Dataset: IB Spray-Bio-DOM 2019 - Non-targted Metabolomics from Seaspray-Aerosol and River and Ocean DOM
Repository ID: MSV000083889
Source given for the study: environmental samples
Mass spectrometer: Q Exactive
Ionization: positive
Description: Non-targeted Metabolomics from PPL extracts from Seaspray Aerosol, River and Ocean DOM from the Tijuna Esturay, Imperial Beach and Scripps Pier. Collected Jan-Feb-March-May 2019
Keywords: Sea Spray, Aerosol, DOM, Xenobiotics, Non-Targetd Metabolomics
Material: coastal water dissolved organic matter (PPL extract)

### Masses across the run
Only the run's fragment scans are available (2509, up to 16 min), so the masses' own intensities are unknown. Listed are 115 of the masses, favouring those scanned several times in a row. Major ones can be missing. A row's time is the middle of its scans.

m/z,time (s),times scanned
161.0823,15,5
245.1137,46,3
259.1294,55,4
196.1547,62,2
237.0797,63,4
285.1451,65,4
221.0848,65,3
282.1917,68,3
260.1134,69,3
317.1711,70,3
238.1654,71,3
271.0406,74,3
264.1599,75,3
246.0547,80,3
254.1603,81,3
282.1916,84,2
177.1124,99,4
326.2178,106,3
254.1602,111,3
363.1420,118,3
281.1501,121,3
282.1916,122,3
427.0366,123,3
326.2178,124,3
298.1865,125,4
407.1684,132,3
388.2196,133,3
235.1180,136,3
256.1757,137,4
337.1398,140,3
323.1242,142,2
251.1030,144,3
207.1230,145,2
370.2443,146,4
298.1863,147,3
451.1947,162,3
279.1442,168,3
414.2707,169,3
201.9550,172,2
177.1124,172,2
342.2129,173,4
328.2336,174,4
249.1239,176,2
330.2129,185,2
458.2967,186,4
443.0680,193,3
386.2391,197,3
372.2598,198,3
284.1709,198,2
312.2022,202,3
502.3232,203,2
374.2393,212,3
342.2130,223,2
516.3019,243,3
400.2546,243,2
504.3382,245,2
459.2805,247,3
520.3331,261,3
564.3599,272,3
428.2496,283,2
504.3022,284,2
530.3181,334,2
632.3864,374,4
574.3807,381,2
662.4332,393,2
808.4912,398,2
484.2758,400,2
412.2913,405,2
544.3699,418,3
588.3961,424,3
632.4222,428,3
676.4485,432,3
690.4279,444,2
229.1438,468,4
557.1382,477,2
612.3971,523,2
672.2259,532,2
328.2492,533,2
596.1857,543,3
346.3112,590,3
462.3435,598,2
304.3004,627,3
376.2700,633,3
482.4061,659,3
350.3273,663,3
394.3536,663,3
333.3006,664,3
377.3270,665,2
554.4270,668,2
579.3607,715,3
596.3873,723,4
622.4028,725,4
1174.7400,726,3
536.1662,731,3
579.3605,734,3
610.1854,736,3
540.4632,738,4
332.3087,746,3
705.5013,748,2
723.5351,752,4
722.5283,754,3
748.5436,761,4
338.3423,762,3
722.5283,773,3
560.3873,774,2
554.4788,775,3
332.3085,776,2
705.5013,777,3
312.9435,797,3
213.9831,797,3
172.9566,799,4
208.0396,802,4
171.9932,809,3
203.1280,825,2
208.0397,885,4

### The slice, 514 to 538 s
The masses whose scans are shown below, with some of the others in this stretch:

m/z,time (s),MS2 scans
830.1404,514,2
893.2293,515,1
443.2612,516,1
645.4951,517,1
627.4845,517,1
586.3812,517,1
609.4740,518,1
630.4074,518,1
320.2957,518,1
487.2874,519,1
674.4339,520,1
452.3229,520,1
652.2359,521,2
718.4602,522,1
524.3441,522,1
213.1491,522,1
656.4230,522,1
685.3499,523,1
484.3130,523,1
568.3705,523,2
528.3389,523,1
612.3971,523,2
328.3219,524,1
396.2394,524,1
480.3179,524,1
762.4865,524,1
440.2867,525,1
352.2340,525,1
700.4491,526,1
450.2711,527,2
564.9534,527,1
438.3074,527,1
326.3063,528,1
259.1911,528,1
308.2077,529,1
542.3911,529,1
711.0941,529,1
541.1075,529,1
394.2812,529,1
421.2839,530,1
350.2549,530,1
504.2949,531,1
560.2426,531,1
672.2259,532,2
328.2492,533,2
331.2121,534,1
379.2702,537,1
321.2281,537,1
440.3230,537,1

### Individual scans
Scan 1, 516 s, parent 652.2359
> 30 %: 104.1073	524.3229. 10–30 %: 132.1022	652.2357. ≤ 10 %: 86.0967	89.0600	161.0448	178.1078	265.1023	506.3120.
Fragments with one fitting formula: 132.1022 C6H14NO2+, 104.1073 C5H14NO+. No confident formula. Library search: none.

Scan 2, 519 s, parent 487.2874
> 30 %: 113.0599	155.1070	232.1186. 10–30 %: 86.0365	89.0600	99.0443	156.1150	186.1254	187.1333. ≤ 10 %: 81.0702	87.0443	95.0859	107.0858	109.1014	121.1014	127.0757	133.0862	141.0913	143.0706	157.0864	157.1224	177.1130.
Fragments with one fitting formula: 155.1070 C9H15O2+, 143.0706 C7H11O3+, 113.0599 C6H9O2+, 99.0443 C5H7O2+, 89.0600 C4H9O2+, 87.0443 C4H7O2+. No confident formula. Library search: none.

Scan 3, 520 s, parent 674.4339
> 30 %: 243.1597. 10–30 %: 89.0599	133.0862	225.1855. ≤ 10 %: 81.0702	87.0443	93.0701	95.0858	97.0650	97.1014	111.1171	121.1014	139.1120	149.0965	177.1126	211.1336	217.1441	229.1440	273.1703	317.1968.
Ion C31H64NO14+, likely [M+NH4]+ of C31H60O14; structure open.
Annotated peaks: 243.1597 C13H23O4+; 229.1440 C12H21O4+; 225.1855 C14H25O2+; 139.1120 C9H15O+; 121.1014 C9H13+; 89.0599 C4H9O2+

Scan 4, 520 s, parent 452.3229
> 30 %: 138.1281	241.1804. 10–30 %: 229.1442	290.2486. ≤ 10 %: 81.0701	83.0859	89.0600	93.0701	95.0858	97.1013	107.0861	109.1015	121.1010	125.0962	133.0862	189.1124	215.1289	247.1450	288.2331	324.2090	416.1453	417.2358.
Ranked ion formulas (unconfirmed): C22H46NO8+ 0.74. Under C22H46NO8+: fragments: 290.2486 C19H32NO+, 241.1804 C14H25O3+, 229.1442 C12H21O4+, 95.0858 C7H11+, 89.0600 C4H9O2+. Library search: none.

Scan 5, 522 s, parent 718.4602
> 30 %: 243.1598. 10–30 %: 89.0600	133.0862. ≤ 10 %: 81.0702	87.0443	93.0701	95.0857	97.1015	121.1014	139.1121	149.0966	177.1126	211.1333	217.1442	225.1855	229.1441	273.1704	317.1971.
Ion C33H68NO15+, likely [M+NH4]+ of C33H64O15; structure open.
Annotated peaks: 243.1598 C13H23O4+; 225.1855 C14H25O2+; 139.1121 C9H15O+; 121.1014 C9H13+; 89.0600 C4H9O2+

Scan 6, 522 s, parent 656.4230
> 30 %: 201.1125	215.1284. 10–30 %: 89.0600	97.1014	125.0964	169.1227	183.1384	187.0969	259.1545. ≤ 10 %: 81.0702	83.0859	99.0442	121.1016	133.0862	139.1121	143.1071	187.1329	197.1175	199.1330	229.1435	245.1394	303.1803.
[M+NH4]+ of C31H58O13; a weak lead is CCCCCCCCC(=O)OCCOCCOCCOCCOCCOCCOCCOCCOC(=O)CCCCC(=O)O or something close to it.
Annotated peaks: 303.1803 C15H27O6+; 259.1545 C13H23O5+; 245.1394 C12H21O5+; 229.1435 C12H21O4+; 215.1284 C11H19O4+; 201.1125 C10H17O4+; 199.1330 C11H19O3+; 197.1175 C11H17O3+; 187.1329 C10H19O3+; 187.0969 C9H15O4+; 183.1384 C11H19O2+; 169.1227 C10H17O2+; 143.1071 C8H15O2+; 139.1121 C9H15O+; 125.0964 C8H13O+; 121.1016 C9H13+; 99.0442 C5H7O2+; 97.1014 C7H13+; 89.0600 C4H9O2+; 83.0859 C6H11+; 81.0702 C6H9+

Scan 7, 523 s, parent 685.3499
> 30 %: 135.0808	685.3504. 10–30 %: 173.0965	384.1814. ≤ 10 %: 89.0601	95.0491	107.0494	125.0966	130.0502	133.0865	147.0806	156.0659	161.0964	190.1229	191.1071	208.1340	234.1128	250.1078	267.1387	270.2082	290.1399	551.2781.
Ion C40H49N2O8+, likely [M+H]+ of C40H48N2O8; structure open. Class: Benzene and substituted derivatives.
Structure candidates for C40H48N2O8 [M+H]+, most likely first: CC(C)(c1ccc(O)cc1)c1ccc(OCC(O)CNC(=O)CCC(=O)NCC(O)COc2ccc(C(C)(C)c3ccc(O)cc3)cc2)cc1 (in silico), p=0.22; not listed, p=0.78
Annotated peaks: 685.3504 C40H49N2O8+ precursor; 384.1814 C22H26NO5+; 290.1399 C16H20NO4+; 173.0965 C12H13O+; 161.0964 C11H13O+; 156.0659 C7H10NO3+; 135.0808 C9H11O+; 107.0494 C7H7O+

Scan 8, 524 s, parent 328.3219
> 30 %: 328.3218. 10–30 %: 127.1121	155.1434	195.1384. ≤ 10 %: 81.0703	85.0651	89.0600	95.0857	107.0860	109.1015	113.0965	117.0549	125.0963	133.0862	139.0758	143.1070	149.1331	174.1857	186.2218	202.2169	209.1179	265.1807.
Ion C20H42NO2+, likely [M]+ of C20H42NO2; structure open. A better scan would help confirm this.
Structure candidates for C20H42NO2 [M]+, most likely first: CCCCCCCC[N+](C)(C)CCCCCCCCCC(=O)O (in silico), p=0.12; not listed, p=0.88
Annotated peaks: 328.3218 C20H42NO2+ precursor; 202.2169 C12H28NO+; 186.2218 C12H28N+; 174.1857 C10H24NO+; 155.1434 C10H19O+; 149.1331 C11H17+; 143.1070 C8H15O2+; 127.1121 C8H15O+; 125.0963 C8H13O+; 113.0965 C7H13O+; 109.1015 C8H13+; 107.0860 C8H11+; 95.0857 C7H11+; 85.0651 C5H9O+; 81.0703 C6H9+

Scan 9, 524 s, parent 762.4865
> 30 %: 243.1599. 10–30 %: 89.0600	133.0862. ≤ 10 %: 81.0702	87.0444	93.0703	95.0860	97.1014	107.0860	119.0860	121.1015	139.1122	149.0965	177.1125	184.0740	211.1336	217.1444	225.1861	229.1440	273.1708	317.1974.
Tentative composition C35H72NO16+.
Annotated peaks: 243.1599 C13H23O4+; 139.1122 C9H15O+; 121.1015 C9H13+; 89.0600 C4H9O2+

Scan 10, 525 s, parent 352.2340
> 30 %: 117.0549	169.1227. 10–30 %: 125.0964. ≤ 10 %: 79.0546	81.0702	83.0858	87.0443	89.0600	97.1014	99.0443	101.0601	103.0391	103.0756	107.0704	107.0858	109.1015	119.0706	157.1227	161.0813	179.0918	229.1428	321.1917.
Ion C16H34NO7+, likely [M+NH4]+ of C16H30O7; structure open.
Annotated peaks: 321.1917 C15H29O7+; 179.0918 C7H15O5+; 169.1227 C10H17O2+; 125.0964 C8H13O+; 117.0549 C5H9O3+; 97.1014 C7H13+

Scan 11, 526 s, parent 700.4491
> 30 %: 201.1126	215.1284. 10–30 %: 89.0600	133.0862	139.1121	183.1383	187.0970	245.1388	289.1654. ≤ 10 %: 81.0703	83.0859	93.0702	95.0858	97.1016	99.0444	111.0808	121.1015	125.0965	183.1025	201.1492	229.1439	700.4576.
Tentative composition C33H66NO14+.
Annotated peaks: 289.1654 C14H25O6+; 245.1388 C12H21O5+; 229.1439 C12H21O4+; 215.1284 C11H19O4+; 201.1492 C11H21O3+; 201.1126 C10H17O4+; 187.0970 C9H15O4+; 183.1383 C11H19O2+; 183.1025 C10H15O3+; 139.1121 C9H15O+; 125.0965 C8H13O+; 121.1015 C9H13+; 111.0808 C7H11O+; 99.0444 C5H7O2+; 97.1016 C7H13+; 95.0858 C7H11+; 93.0702 C7H9+; 89.0600 C4H9O2+; 83.0859 C6H11+; 81.0703 C6H9+

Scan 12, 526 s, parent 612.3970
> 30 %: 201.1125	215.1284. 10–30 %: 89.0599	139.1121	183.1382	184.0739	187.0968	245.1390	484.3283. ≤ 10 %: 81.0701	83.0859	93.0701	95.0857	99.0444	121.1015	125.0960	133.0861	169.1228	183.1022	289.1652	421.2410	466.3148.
Tentative composition C29H58NO12+.
Annotated peaks: 484.3283 C26H46NO7+; 289.1652 C14H25O6+; 245.1390 C12H21O5+; 215.1284 C11H19O4+; 201.1125 C10H17O4+; 187.0968 C9H15O4+; 183.1382 C11H19O2+; 183.1022 C10H15O3+; 169.1228 C10H17O2+; 139.1121 C9H15O+; 125.0960 C8H13O+; 121.1015 C9H13+; 99.0444 C5H7O2+; 95.0857 C7H11+; 93.0701 C7H9+; 89.0599 C4H9O2+; 83.0859 C6H11+; 81.0701 C6H9+

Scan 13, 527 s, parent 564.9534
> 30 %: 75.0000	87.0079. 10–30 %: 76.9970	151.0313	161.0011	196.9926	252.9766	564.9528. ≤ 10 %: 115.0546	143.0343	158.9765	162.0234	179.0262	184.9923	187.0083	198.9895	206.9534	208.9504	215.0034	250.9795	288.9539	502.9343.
Fragments with one fitting formula: 143.0343 C6H7O4+, 115.0546 C9H7+, 87.0079 C3H3O3+. No confident formula. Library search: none.

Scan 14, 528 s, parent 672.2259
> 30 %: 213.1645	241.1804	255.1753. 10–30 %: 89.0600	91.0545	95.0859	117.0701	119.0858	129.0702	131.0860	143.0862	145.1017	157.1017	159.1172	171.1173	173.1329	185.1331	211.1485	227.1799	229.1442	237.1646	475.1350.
Fragments with one fitting formula: 173.1329 C13H17+, 171.1173 C13H15+, 159.1172 C12H15+, 157.1017 C12H13+, 145.1017 C11H13+, 143.0862 C11H11+, 131.0860 C10H11+, 129.0702 C10H9+, 119.0858 C9H11+, 117.0701 C9H9+, 95.0859 C7H11+, 91.0545 C7H7+, 89.0600 C4H9O2+. Ranked ion formulas (unconfirmed): C28H38N3O16+ 0.18. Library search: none.

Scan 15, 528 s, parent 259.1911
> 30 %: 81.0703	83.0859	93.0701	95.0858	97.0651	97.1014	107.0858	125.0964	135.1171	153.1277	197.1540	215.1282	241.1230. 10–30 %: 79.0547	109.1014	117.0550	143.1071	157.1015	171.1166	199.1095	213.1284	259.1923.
Ion C14H27O4+, likely [M+H]+ of C14H26O4; structure open.
Structure candidates for C14H26O4 [M+H]+, most likely first: C=CCCCCCCCC(=O)OCCOCCO (in silico), p=0.13; not listed, p=0.87
Annotated peaks: 259.1923 C14H27O4+ precursor; 215.1282 C11H19O4+; 197.1540 C12H21O2+; 171.1166 C13H15+; 157.1015 C12H13+; 153.1277 C10H17O+; 143.1071 C8H15O2+; 135.1171 C10H15+; 125.0964 C8H13O+; 117.0550 C5H9O3+; 109.1014 C8H13+; 107.0858 C8H11+; 97.1014 C7H13+; 97.0651 C6H9O+; 95.0858 C7H11+; 93.0701 C7H9+; 83.0859 C6H11+; 81.0703 C6H9+; 79.0547 C6H7+

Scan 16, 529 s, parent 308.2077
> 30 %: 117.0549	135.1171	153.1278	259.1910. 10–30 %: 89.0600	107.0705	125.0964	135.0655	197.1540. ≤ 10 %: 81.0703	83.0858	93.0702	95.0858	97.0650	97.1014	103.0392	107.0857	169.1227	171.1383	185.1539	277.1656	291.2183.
Tentative composition C14H30NO6+.
Annotated peaks: 277.1656 C13H25O6+; 197.1540 C12H21O2+; 185.1539 C11H21O2+; 171.1383 C10H19O2+; 169.1227 C10H17O2+; 153.1278 C10H17O+; 135.1171 C10H15+; 135.0655 C5H11O4+; 125.0964 C8H13O+; 117.0549 C5H9O3+; 107.0857 C8H11+; 107.0705 C4H11O3+; 103.0392 C4H7O3+; 97.1014 C7H13+; 97.0650 C6H9O+; 95.0858 C7H11+; 93.0702 C7H9+; 89.0600 C4H9O2+; 83.0858 C6H11+; 81.0703 C6H9+

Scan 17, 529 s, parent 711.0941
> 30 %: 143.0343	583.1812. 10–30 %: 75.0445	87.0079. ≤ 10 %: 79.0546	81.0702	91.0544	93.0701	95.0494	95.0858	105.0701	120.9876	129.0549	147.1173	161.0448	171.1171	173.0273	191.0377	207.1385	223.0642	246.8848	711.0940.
Fragments with one fitting formula: 161.0448 C6H9O5+, 147.1173 C11H15+, 143.0343 C6H7O4+, 129.0549 C6H9O3+, 105.0701 C8H9+, 87.0079 C3H3O3+, 75.0445 C3H7O2+. No confident formula. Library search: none.

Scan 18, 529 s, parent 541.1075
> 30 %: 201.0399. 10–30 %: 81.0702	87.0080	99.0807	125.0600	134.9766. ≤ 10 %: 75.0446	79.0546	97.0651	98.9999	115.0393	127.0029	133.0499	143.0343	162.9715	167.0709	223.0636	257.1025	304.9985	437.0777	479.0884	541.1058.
Fragments with one fitting formula: 143.0343 C6H7O4+, 133.0499 C5H9O4+, 125.0600 C7H9O2+, 99.0807 C6H11O+, 87.0080 C3H3O3+, 81.0702 C6H9+, 75.0446 C3H7O2+. No confident formula. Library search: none.

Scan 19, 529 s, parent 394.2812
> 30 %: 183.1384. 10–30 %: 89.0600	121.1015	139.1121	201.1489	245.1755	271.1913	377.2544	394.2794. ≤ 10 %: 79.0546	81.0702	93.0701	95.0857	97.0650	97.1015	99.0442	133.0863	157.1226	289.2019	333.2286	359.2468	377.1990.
Ion C19H40NO7+, likely [M+NH4]+ of C19H36O7; structure open.
Annotated peaks: 394.2794 C19H40NO7+ precursor; 377.2544 C19H37O7+; 289.2019 C15H29O5+; 245.1755 C13H25O4+; 201.1489 C11H21O3+; 183.1384 C11H19O2+; 139.1121 C9H15O+; 121.1015 C9H13+; 99.0442 C5H7O2+; 97.0650 C6H9O+; 95.0857 C7H11+; 93.0701 C7H9+; 89.0600 C4H9O2+; 81.0702 C6H9+

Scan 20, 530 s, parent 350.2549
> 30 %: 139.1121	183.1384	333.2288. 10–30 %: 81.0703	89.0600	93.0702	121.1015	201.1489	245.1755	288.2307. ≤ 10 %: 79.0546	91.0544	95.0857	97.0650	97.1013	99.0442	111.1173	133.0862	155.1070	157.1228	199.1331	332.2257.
Ion C17H36NO6+, likely [M+NH4]+ of C17H32O6; structure open.
Annotated peaks: 333.2288 C17H33O6+; 245.1755 C13H25O4+; 201.1489 C11H21O3+; 183.1384 C11H19O2+; 157.1228 C9H17O2+; 139.1121 C9H15O+; 121.1015 C9H13+; 99.0442 C5H7O2+; 97.1013 C7H13+; 97.0650 C6H9O+; 95.0857 C7H11+; 93.0702 C7H9+; 89.0600 C4H9O2+; 81.0703 C6H9+; 79.0546 C6H7+

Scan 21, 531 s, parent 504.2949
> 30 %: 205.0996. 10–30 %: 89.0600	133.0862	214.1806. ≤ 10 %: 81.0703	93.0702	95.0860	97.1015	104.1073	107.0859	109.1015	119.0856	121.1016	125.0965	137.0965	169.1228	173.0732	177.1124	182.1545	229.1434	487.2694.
Fragments with one fitting formula: 109.1015 C8H13+, 89.0600 C4H9O2+. No confident formula. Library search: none.

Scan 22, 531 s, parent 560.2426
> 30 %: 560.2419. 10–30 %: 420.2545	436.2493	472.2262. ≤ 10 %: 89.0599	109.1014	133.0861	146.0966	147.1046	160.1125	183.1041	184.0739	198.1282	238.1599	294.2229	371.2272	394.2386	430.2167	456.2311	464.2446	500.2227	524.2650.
Precursor loses HCl to 524.2650. Fragments with one fitting formula: 146.0966 C10H12N+, 89.0599 C4H9O2+. No confident formula. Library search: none.

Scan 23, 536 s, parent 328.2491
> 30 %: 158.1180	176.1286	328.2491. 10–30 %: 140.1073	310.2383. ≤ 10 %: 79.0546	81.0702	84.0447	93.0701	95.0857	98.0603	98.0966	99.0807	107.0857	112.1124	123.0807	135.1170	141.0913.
Level 3: C18H33NO4 | [M+H]+ | CC(C)CC1NC(=O)CCCCCCCC(C)OC(=O)CC1O or isomer.
Annotated peaks: 328.2491 C18H34NO4+ precursor; 310.2383 C18H32NO3+; 176.1286 C8H18NO3+; 158.1180 C8H16NO2+; 140.1073 C8H14NO+; 135.1170 C10H15+; 123.0807 C8H11O+; 112.1124 C7H14N+; 107.0857 C8H11+

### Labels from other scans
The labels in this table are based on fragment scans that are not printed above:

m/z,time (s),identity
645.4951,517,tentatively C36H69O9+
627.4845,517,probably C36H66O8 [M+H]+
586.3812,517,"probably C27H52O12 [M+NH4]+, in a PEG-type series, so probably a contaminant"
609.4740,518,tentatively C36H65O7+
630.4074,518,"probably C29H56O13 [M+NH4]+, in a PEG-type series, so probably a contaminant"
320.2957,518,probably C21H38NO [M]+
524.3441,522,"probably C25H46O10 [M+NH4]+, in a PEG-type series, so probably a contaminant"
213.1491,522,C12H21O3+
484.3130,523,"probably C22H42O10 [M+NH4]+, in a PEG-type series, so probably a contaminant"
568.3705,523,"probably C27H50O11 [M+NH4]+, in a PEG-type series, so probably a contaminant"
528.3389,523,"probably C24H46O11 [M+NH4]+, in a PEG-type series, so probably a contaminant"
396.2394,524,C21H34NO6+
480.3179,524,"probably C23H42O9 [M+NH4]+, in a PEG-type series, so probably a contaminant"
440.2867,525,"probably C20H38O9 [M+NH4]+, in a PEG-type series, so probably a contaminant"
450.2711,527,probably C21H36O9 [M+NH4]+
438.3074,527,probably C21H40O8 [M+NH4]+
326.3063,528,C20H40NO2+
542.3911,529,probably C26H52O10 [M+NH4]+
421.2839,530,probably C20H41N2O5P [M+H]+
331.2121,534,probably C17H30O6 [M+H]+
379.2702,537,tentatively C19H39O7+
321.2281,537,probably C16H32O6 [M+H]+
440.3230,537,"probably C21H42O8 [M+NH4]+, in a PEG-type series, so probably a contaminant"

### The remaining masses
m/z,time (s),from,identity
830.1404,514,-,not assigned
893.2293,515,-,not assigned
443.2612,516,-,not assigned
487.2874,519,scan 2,not assigned
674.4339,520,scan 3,"probably C31H60O14 [M+NH4]+, in a PEG-type series, so probably a contaminant"
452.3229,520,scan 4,not assigned
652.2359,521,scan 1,not assigned
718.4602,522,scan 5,"probably C33H64O15 [M+NH4]+, in a PEG-type series, so probably a contaminant"
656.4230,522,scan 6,"tentatively CCCCCCCCC(=O)OCCOCCOCCOCCOCCOCCOCCOCCOC(=O)CCCCC(=O)O or an isomer, C31H58O13 [M+NH4]+, usually a lab contaminant"
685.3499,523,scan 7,probably C40H48N2O8 [M+H]+
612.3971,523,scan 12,"tentatively C29H58NO12+, in a PEG-type series, so probably a contaminant"
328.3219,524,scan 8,probably C20H42NO2 [M]+
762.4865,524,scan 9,"tentatively C35H72NO16+, in a PEG-type series, so probably a contaminant"
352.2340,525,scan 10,"probably C16H30O7 [M+NH4]+, in a PEG-type series, so probably a contaminant"
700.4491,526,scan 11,"tentatively C33H66NO14+, in a PEG-type series, so probably a contaminant"
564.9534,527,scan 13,not assigned
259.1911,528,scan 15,probably C14H26O4 [M+H]+
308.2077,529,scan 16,"tentatively C14H30NO6+, in a PEG-type series, so probably a contaminant"
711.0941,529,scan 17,not assigned
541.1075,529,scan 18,not assigned
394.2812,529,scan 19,probably C19H36O7 [M+NH4]+
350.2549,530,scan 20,probably C17H32O6 [M+NH4]+
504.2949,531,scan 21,not assigned
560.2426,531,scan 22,not assigned
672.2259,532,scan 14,not assigned
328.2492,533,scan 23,"tentatively CC(C)CC1NC(=O)CCCCCCCC(C)OC(=O)CC1O or an isomer, C18H33NO4 [M+H]+"